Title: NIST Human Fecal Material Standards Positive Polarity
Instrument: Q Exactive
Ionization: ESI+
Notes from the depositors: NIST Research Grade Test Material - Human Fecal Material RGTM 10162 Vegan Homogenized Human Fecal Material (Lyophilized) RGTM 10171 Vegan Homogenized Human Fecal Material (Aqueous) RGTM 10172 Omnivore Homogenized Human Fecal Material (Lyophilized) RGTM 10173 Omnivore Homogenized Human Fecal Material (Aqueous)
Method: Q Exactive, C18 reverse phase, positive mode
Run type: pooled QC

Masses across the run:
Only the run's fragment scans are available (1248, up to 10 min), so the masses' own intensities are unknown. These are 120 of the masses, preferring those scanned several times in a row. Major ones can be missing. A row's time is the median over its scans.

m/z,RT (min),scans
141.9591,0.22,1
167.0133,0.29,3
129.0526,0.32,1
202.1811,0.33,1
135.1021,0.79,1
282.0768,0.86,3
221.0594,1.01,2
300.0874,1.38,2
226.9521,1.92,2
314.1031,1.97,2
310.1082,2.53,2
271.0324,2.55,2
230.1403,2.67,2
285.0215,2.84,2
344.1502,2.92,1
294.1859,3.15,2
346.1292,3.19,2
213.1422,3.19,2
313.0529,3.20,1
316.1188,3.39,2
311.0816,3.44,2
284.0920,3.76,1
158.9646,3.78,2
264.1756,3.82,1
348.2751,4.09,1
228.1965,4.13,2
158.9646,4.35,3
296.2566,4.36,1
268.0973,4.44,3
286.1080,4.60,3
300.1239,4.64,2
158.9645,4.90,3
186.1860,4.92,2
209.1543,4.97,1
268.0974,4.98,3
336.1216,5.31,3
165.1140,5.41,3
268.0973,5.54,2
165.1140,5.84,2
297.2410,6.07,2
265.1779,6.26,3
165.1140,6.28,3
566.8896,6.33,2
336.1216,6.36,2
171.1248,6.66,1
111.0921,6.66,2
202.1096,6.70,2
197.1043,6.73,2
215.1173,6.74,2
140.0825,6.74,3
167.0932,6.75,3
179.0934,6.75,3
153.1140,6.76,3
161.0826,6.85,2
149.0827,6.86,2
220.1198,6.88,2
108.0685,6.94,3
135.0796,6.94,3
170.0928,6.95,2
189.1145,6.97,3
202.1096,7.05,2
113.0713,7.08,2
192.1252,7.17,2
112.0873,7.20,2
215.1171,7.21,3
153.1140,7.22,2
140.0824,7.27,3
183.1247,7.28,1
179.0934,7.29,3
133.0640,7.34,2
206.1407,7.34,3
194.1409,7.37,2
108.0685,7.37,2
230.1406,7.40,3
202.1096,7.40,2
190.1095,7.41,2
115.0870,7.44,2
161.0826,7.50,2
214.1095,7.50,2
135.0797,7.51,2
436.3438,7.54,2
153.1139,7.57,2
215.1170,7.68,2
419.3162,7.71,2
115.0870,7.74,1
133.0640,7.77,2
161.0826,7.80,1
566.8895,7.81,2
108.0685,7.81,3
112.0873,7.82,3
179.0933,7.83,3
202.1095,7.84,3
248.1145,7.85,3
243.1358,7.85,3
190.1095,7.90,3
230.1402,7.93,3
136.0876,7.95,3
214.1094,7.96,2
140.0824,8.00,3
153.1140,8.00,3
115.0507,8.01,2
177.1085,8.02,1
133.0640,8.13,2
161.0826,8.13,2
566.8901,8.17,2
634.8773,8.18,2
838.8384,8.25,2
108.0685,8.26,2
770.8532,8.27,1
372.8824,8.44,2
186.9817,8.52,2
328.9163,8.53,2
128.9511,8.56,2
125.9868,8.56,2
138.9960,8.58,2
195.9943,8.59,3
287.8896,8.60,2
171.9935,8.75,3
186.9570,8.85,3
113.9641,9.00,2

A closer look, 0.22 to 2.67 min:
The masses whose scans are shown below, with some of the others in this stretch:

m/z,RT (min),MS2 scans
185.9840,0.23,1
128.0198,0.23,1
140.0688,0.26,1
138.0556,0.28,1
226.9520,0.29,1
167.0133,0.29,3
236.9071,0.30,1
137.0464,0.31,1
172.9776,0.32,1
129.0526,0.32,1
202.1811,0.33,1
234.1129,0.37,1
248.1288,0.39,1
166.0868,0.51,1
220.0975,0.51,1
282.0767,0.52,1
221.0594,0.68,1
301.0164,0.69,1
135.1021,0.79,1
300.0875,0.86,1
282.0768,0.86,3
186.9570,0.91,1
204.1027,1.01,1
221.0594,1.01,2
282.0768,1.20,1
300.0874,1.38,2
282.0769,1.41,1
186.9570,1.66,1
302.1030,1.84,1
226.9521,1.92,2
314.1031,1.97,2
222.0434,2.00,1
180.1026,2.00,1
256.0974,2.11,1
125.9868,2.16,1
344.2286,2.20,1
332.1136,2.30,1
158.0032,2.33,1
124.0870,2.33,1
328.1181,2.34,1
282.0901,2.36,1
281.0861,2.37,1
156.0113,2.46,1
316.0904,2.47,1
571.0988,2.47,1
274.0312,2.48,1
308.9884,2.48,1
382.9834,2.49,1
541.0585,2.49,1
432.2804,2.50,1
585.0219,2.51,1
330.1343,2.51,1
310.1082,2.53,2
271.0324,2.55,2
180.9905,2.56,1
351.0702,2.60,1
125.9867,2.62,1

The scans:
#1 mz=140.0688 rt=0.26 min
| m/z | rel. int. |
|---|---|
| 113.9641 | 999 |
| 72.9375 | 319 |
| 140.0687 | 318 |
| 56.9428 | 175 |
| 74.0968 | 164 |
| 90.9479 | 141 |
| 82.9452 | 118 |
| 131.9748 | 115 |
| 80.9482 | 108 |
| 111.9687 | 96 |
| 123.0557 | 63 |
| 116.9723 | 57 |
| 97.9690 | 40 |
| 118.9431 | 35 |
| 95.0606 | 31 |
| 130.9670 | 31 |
No annotation.

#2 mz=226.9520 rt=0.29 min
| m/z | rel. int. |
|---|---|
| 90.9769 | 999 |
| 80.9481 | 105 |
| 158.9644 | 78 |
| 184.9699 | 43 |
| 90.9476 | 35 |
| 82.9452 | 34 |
Reads as salt cluster ion.

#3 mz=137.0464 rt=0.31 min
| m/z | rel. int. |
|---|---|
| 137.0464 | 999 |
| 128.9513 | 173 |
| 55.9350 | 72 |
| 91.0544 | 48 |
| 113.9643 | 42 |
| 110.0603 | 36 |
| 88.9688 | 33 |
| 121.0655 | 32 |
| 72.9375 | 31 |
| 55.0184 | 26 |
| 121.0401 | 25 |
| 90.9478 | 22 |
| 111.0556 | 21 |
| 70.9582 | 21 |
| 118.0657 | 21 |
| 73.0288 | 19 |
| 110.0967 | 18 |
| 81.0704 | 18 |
Ion formula probably C5H5N4O+. This scan alone may not settle the call.

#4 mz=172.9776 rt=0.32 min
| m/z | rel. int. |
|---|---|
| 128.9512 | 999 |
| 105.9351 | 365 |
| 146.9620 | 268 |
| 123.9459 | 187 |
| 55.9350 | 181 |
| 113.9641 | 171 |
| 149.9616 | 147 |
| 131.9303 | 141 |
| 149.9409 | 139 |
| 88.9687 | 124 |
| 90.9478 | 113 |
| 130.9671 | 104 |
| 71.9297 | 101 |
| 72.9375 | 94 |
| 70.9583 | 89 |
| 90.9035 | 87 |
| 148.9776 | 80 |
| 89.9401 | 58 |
Reads as inorganic or metal-containing ion.

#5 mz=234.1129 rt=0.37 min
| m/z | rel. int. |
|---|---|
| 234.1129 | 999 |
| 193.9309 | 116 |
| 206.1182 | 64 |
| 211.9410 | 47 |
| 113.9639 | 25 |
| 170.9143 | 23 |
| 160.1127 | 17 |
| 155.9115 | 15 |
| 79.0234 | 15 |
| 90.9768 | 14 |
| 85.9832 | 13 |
Ion formula probably C13H16NO3+. Another ion of the same compound would help confirm this.

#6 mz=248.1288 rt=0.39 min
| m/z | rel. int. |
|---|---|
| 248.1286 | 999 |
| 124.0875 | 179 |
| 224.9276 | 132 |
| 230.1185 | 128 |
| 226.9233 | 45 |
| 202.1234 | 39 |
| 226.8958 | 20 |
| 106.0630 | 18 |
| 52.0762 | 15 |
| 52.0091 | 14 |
Ion formula probably C14H18NO3+. This spectrum alone may not be enough to confirm it.

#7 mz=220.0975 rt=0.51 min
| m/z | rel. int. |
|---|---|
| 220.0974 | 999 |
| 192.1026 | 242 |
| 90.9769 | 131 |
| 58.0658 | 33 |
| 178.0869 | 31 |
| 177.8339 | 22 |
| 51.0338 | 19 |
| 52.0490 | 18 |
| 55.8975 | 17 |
Ion formula probably C12H14NO3+.
Fragment ions: 58.0658 C3H8N+ (C9H6O3 lost); 178.0869 C10H12NO2+ (C2H2O lost); 192.1026 C11H14NO2+ (CO lost); 220.0974 precursor

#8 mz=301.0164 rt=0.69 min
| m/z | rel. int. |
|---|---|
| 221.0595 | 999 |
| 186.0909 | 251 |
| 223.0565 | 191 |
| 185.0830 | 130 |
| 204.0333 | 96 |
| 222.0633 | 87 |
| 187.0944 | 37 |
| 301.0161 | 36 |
Candidate ion formulas, none certain: C10H10ClN4O3S+ 0.45. Losses from the precursor: SO3 to 221.0595.

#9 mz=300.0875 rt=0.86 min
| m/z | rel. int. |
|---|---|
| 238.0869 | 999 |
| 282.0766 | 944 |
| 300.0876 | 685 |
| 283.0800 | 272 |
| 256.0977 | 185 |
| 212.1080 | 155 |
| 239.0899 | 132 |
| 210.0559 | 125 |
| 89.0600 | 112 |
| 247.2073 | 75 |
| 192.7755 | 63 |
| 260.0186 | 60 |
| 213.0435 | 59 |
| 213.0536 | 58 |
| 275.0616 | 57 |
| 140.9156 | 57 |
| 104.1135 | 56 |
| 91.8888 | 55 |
Likely formula C16H13NO5 ([M+H]+, ion C16H14NO5+).
Fragment ions: 210.0559 C13H8NO2+ (C3H6O3 lost); 212.1080 C14H14NO+ (C2O4 lost); 238.0869 C15H12NO2+ (CH2O3 lost); 256.0977 C15H14NO3+ (CO2 lost); 282.0766 C16H12NO4+ (H2O lost); 300.0876 precursor

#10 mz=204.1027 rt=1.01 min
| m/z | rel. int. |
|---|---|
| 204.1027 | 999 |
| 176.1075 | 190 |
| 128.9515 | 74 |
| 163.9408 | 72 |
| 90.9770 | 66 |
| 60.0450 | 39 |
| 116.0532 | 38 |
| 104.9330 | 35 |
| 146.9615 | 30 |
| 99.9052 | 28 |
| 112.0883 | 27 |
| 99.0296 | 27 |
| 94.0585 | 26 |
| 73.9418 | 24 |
Ion formula probably C12H14NO2+. This scan alone may not settle the call.

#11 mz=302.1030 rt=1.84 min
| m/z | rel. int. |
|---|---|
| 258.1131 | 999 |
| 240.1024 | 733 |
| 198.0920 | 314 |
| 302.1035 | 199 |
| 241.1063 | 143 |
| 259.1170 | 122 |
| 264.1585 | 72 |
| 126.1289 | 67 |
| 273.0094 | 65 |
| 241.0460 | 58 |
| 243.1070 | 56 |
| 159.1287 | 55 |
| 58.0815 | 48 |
Candidate ion formulas, none certain: C16H16NO5+ 0.92. Top candidate: [M+H]+ of C16H15NO5. Under C16H16NO5+: assigned ions: 258.1131 C15H16NO3+, 240.1024 C15H14NO2+, 198.0920 C13H12NO+. Losses from the precursor: CO2 to 258.1131.

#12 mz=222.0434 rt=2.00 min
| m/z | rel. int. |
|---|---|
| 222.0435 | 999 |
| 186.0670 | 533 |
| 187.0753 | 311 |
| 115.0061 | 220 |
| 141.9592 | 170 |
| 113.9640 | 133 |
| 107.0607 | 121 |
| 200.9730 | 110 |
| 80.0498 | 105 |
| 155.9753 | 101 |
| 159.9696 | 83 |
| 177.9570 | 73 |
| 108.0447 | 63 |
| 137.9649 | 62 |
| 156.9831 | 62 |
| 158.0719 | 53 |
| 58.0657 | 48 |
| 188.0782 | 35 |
Ion formula probably C10H9ClN3O+.
Fragment ions: 80.0498 C5H6N+ (C5H3ClN2O lost); 107.0607 C6H7N2+ (C4H2ClNO lost); 108.0447 C6H6NO+ (C4H3ClN2 lost); 115.0061 C4H4ClN2+ (C6H5NO lost); 158.0719 C9H8N3+ (CHClO lost); 186.0670 C10H8N3O+ (HCl lost); 187.0753 C10H9N3O+•; 222.0435 precursor

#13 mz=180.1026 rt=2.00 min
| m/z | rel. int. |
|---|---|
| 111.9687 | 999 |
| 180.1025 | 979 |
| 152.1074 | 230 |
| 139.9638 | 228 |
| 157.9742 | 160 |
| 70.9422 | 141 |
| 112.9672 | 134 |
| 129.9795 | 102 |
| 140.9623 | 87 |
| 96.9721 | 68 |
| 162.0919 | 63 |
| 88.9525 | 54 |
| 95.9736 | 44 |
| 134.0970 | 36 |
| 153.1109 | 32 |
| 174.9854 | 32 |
Likely formula C10H13NO2 ([M+H]+, ion C10H14NO2+). Some main peaks are unassigned, so the spectrum may be mixed.

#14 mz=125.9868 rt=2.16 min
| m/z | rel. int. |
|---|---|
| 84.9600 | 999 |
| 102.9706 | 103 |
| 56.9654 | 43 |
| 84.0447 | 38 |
Probably not a sample metabolite as such: calcium adduct ion, CaC3H4NO2+.

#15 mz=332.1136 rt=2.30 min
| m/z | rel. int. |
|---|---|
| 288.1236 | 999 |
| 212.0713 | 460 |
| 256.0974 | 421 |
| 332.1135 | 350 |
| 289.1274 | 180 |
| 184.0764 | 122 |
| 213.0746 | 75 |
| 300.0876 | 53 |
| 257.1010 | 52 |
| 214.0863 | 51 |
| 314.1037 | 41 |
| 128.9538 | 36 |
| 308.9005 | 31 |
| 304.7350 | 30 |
Likely formula C17H17NO6 ([M+H]+, ion C17H18NO6+).
Fragment ions: 184.0764 C12H10NO+ (C5H8O5 lost); 212.0713 C13H10NO2+ (C4H8O4 lost); 214.0863 C13H12NO2+ (C4H6O4 lost); 256.0974 C15H14NO3+ (C2H4O3 lost); 288.1236 C16H18NO4+ (CO2 lost); 300.0876 C16H14NO5+ (CH4O lost); 314.1037 C17H16NO5+ (H2O lost); 332.1135 precursor
Chance of each structure for C17H17NO6 [M+H]+: COC(=O)Oc1c(C)nc(C)c(OC(=O)OC)c1-c1ccccc1: 16%; other: 84%

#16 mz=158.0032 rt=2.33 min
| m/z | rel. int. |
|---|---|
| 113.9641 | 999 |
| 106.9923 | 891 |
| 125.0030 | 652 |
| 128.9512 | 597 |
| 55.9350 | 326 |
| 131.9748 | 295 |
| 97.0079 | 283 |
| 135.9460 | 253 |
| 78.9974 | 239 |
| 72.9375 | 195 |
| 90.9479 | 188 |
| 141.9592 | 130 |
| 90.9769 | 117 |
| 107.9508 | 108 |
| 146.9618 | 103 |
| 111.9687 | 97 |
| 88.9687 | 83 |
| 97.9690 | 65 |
Probably not a sample metabolite as such: iron adduct ion, FeC5H10O2+. This scan alone may not settle the call.

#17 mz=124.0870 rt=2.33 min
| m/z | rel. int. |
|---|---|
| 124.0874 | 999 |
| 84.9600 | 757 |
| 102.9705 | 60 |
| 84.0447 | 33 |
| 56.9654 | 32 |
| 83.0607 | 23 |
Ion formula C6H10N3+; adduct and structure open. May be an in-source fragment.

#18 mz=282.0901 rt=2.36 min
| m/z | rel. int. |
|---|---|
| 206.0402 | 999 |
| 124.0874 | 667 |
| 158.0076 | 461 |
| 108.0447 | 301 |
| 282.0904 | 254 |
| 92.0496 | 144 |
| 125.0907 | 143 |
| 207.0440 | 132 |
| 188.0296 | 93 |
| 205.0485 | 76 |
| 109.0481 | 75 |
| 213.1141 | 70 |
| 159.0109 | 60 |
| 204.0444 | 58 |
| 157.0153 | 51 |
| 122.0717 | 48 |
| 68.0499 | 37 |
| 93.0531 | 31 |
Low-mass fragments fit 124.0874 C6H10N3+, 108.0447 C6H6NO+, 92.0496 C6H6N+.

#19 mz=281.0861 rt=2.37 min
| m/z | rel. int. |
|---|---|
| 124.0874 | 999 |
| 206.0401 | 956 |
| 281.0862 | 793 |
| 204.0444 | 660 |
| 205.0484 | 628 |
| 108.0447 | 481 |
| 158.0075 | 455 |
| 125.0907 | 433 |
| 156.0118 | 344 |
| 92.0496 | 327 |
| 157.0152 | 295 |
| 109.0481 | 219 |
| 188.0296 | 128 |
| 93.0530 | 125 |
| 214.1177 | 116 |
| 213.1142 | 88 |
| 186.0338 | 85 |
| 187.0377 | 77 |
Low-mass fragments fit 124.0874 C6H10N3+.

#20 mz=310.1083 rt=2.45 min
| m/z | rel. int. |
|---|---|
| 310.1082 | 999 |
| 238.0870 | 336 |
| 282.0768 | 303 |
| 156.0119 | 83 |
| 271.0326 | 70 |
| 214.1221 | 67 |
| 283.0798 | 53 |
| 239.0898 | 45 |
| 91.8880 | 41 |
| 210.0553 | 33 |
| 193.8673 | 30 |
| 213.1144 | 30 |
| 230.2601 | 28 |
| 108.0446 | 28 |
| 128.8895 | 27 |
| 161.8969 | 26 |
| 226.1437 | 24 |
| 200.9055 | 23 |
Likely formula C18H15NO4 ([M+H]+, ion C18H16NO4+). This scan alone may not settle the call.
Fragment ions: 108.0446 C6H6NO+; 210.0553 C13H8NO2+ (C5H8O2 lost); 238.0870 C15H12NO2+ (C3H4O2 lost); 282.0768 C16H12NO4+ (C2H4 lost); 310.1082 precursor

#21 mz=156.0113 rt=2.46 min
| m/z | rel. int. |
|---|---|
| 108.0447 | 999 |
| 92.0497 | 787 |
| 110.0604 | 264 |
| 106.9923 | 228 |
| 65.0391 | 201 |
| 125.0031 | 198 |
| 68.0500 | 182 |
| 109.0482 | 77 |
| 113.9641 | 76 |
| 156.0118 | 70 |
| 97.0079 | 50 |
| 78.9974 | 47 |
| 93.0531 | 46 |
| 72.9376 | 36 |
Ion formula probably C6H6NO2S+.
Fragment ions: 65.0391 C5H5+ (CHNO2S lost); 68.0500 C4H6N+ (C2O2S lost); 92.0497 C6H6N+ (O2S lost); 108.0447 C6H6NO+ (OS lost); 113.9641 C3NO2S+ (C3H6 lost); 156.0118 precursor

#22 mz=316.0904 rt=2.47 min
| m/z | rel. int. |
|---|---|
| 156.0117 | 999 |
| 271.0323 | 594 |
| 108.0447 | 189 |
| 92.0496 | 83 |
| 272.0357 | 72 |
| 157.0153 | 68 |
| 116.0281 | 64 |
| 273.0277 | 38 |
Losses from the precursor: C2H7N to 271.0323. Low-mass fragments fit 108.0447 C6H6NO+, 92.0496 C6H6N+.

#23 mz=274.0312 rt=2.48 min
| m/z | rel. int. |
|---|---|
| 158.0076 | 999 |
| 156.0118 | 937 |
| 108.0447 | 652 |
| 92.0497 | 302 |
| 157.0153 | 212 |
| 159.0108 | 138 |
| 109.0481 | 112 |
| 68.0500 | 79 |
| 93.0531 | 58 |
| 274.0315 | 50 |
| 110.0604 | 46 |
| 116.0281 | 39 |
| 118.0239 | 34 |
Low-mass fragments fit 108.0447 C6H6NO+, 92.0497 C6H6N+, 68.0500 C4H6N+.

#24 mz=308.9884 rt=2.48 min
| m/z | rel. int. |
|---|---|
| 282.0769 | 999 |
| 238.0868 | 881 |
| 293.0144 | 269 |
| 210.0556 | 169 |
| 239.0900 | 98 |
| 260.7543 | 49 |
Ion formula C9H10KN4O2S2+; adduct and structure open. Another ion of the same compound would help confirm this. Some main peaks are unassigned, so the spectrum may be mixed.

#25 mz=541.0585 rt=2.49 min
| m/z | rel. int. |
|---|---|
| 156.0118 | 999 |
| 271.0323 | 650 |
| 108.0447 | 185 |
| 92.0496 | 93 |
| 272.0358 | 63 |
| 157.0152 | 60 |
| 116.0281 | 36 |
Possibly a dimer of the ion at 271.0323. Low-mass fragments fit 108.0447 C6H6NO+, 92.0496 C6H6N+.

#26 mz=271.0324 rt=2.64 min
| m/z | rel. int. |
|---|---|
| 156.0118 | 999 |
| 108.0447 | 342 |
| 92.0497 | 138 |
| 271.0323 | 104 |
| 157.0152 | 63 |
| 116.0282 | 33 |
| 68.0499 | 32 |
[M+H]+, C9H10N4O2S2, Cc1nnc(NS(=O)(=O)c2ccc(N)cc2)s1, sulfamethizole [level 2].
Fragment ions: 92.0497 C6H6N+ (piece *c1ccc(N)cc1); 108.0447 C6H6NO+ (C3H5N3OS2 lost); 116.0282 C3H6N3S+ (C6H5NO2S lost); 156.0118 C6H6NO2S+ (piece *S(=O)(=O)c1ccc(N)cc1); 271.0323 precursor

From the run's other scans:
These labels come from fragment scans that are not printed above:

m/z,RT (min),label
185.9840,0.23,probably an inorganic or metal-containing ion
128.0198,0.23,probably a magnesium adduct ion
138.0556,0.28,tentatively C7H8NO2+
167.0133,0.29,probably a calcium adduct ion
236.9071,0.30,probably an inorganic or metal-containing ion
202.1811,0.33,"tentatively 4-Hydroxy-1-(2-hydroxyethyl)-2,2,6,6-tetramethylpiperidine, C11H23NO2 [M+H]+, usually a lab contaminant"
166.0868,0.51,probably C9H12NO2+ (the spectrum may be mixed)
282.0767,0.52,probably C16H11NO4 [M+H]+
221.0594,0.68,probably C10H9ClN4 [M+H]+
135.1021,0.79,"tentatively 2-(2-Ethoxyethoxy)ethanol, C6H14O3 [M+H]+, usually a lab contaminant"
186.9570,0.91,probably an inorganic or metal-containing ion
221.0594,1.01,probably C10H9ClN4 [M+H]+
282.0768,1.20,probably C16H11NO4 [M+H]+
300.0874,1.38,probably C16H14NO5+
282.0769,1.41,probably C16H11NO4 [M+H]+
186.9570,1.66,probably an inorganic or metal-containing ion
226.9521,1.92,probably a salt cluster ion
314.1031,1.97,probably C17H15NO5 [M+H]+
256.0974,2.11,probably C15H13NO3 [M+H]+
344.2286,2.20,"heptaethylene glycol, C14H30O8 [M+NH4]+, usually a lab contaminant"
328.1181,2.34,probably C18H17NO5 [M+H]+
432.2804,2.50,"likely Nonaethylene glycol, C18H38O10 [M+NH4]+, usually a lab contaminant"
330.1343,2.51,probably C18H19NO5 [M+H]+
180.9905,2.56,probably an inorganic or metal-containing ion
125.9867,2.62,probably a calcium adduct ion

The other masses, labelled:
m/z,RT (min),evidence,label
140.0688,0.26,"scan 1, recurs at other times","unknown (perhaps background, or a peak's tail)"
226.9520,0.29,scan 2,probably a salt cluster ion
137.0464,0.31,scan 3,tentatively C5H5N4O+
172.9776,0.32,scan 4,probably an inorganic or metal-containing ion
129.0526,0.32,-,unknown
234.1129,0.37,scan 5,tentatively C13H16NO3+
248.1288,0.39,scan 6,tentatively C14H18NO3+
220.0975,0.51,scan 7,tentatively C12H14NO3+
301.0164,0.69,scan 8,unknown
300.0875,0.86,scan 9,probably C16H13NO5 [M+H]+
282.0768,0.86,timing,probably [M+H-H2O]+ of the molecule that gives 300.0875 (C16H13NO5)
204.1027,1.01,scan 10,tentatively C12H14NO2+
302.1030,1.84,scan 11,unknown
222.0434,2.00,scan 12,tentatively C10H9ClN3O+
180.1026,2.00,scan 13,probably C10H13NO2 [M+H]+ (the spectrum may be mixed)
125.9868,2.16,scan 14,probably a calcium adduct ion
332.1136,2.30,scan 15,probably C17H17NO6 [M+H]+
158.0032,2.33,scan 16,probably an iron adduct ion
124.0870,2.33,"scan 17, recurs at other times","probably C6H10N3+ (perhaps background, or a peak's tail)"
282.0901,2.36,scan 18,unknown
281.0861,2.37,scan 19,unknown
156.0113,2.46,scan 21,tentatively C6H6NO2S+
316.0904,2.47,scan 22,unknown
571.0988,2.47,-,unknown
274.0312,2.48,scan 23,unknown
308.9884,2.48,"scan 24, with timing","probably [M+K]+ of the molecule that gives 271.0324 (putatively sulfamethizole), often an added standard"
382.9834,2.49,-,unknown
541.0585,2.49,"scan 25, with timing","probably [2M+H]+ of the molecule that gives 271.0324 (putatively sulfamethizole), often an added standard"
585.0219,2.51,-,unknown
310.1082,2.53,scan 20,probably C18H15NO4 [M+H]+
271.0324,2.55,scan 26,"putatively sulfamethizole, C9H10N4O2S2 [M+H]+, often an added standard"
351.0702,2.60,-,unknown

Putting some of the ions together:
- At 0.86 min, 2 masses probably come from one molecule, C16H13NO5: 300.0875 [M+H]+ and 282.0768 [M+H-H2O]+.
- At 2.55 min, 3 masses probably come from one molecule, putatively sulfamethizole (C9H10N4O2S2), often an added standard: 271.0324 [M+H]+, 308.9884 [M+K]+ and 541.0585 [2M+H]+.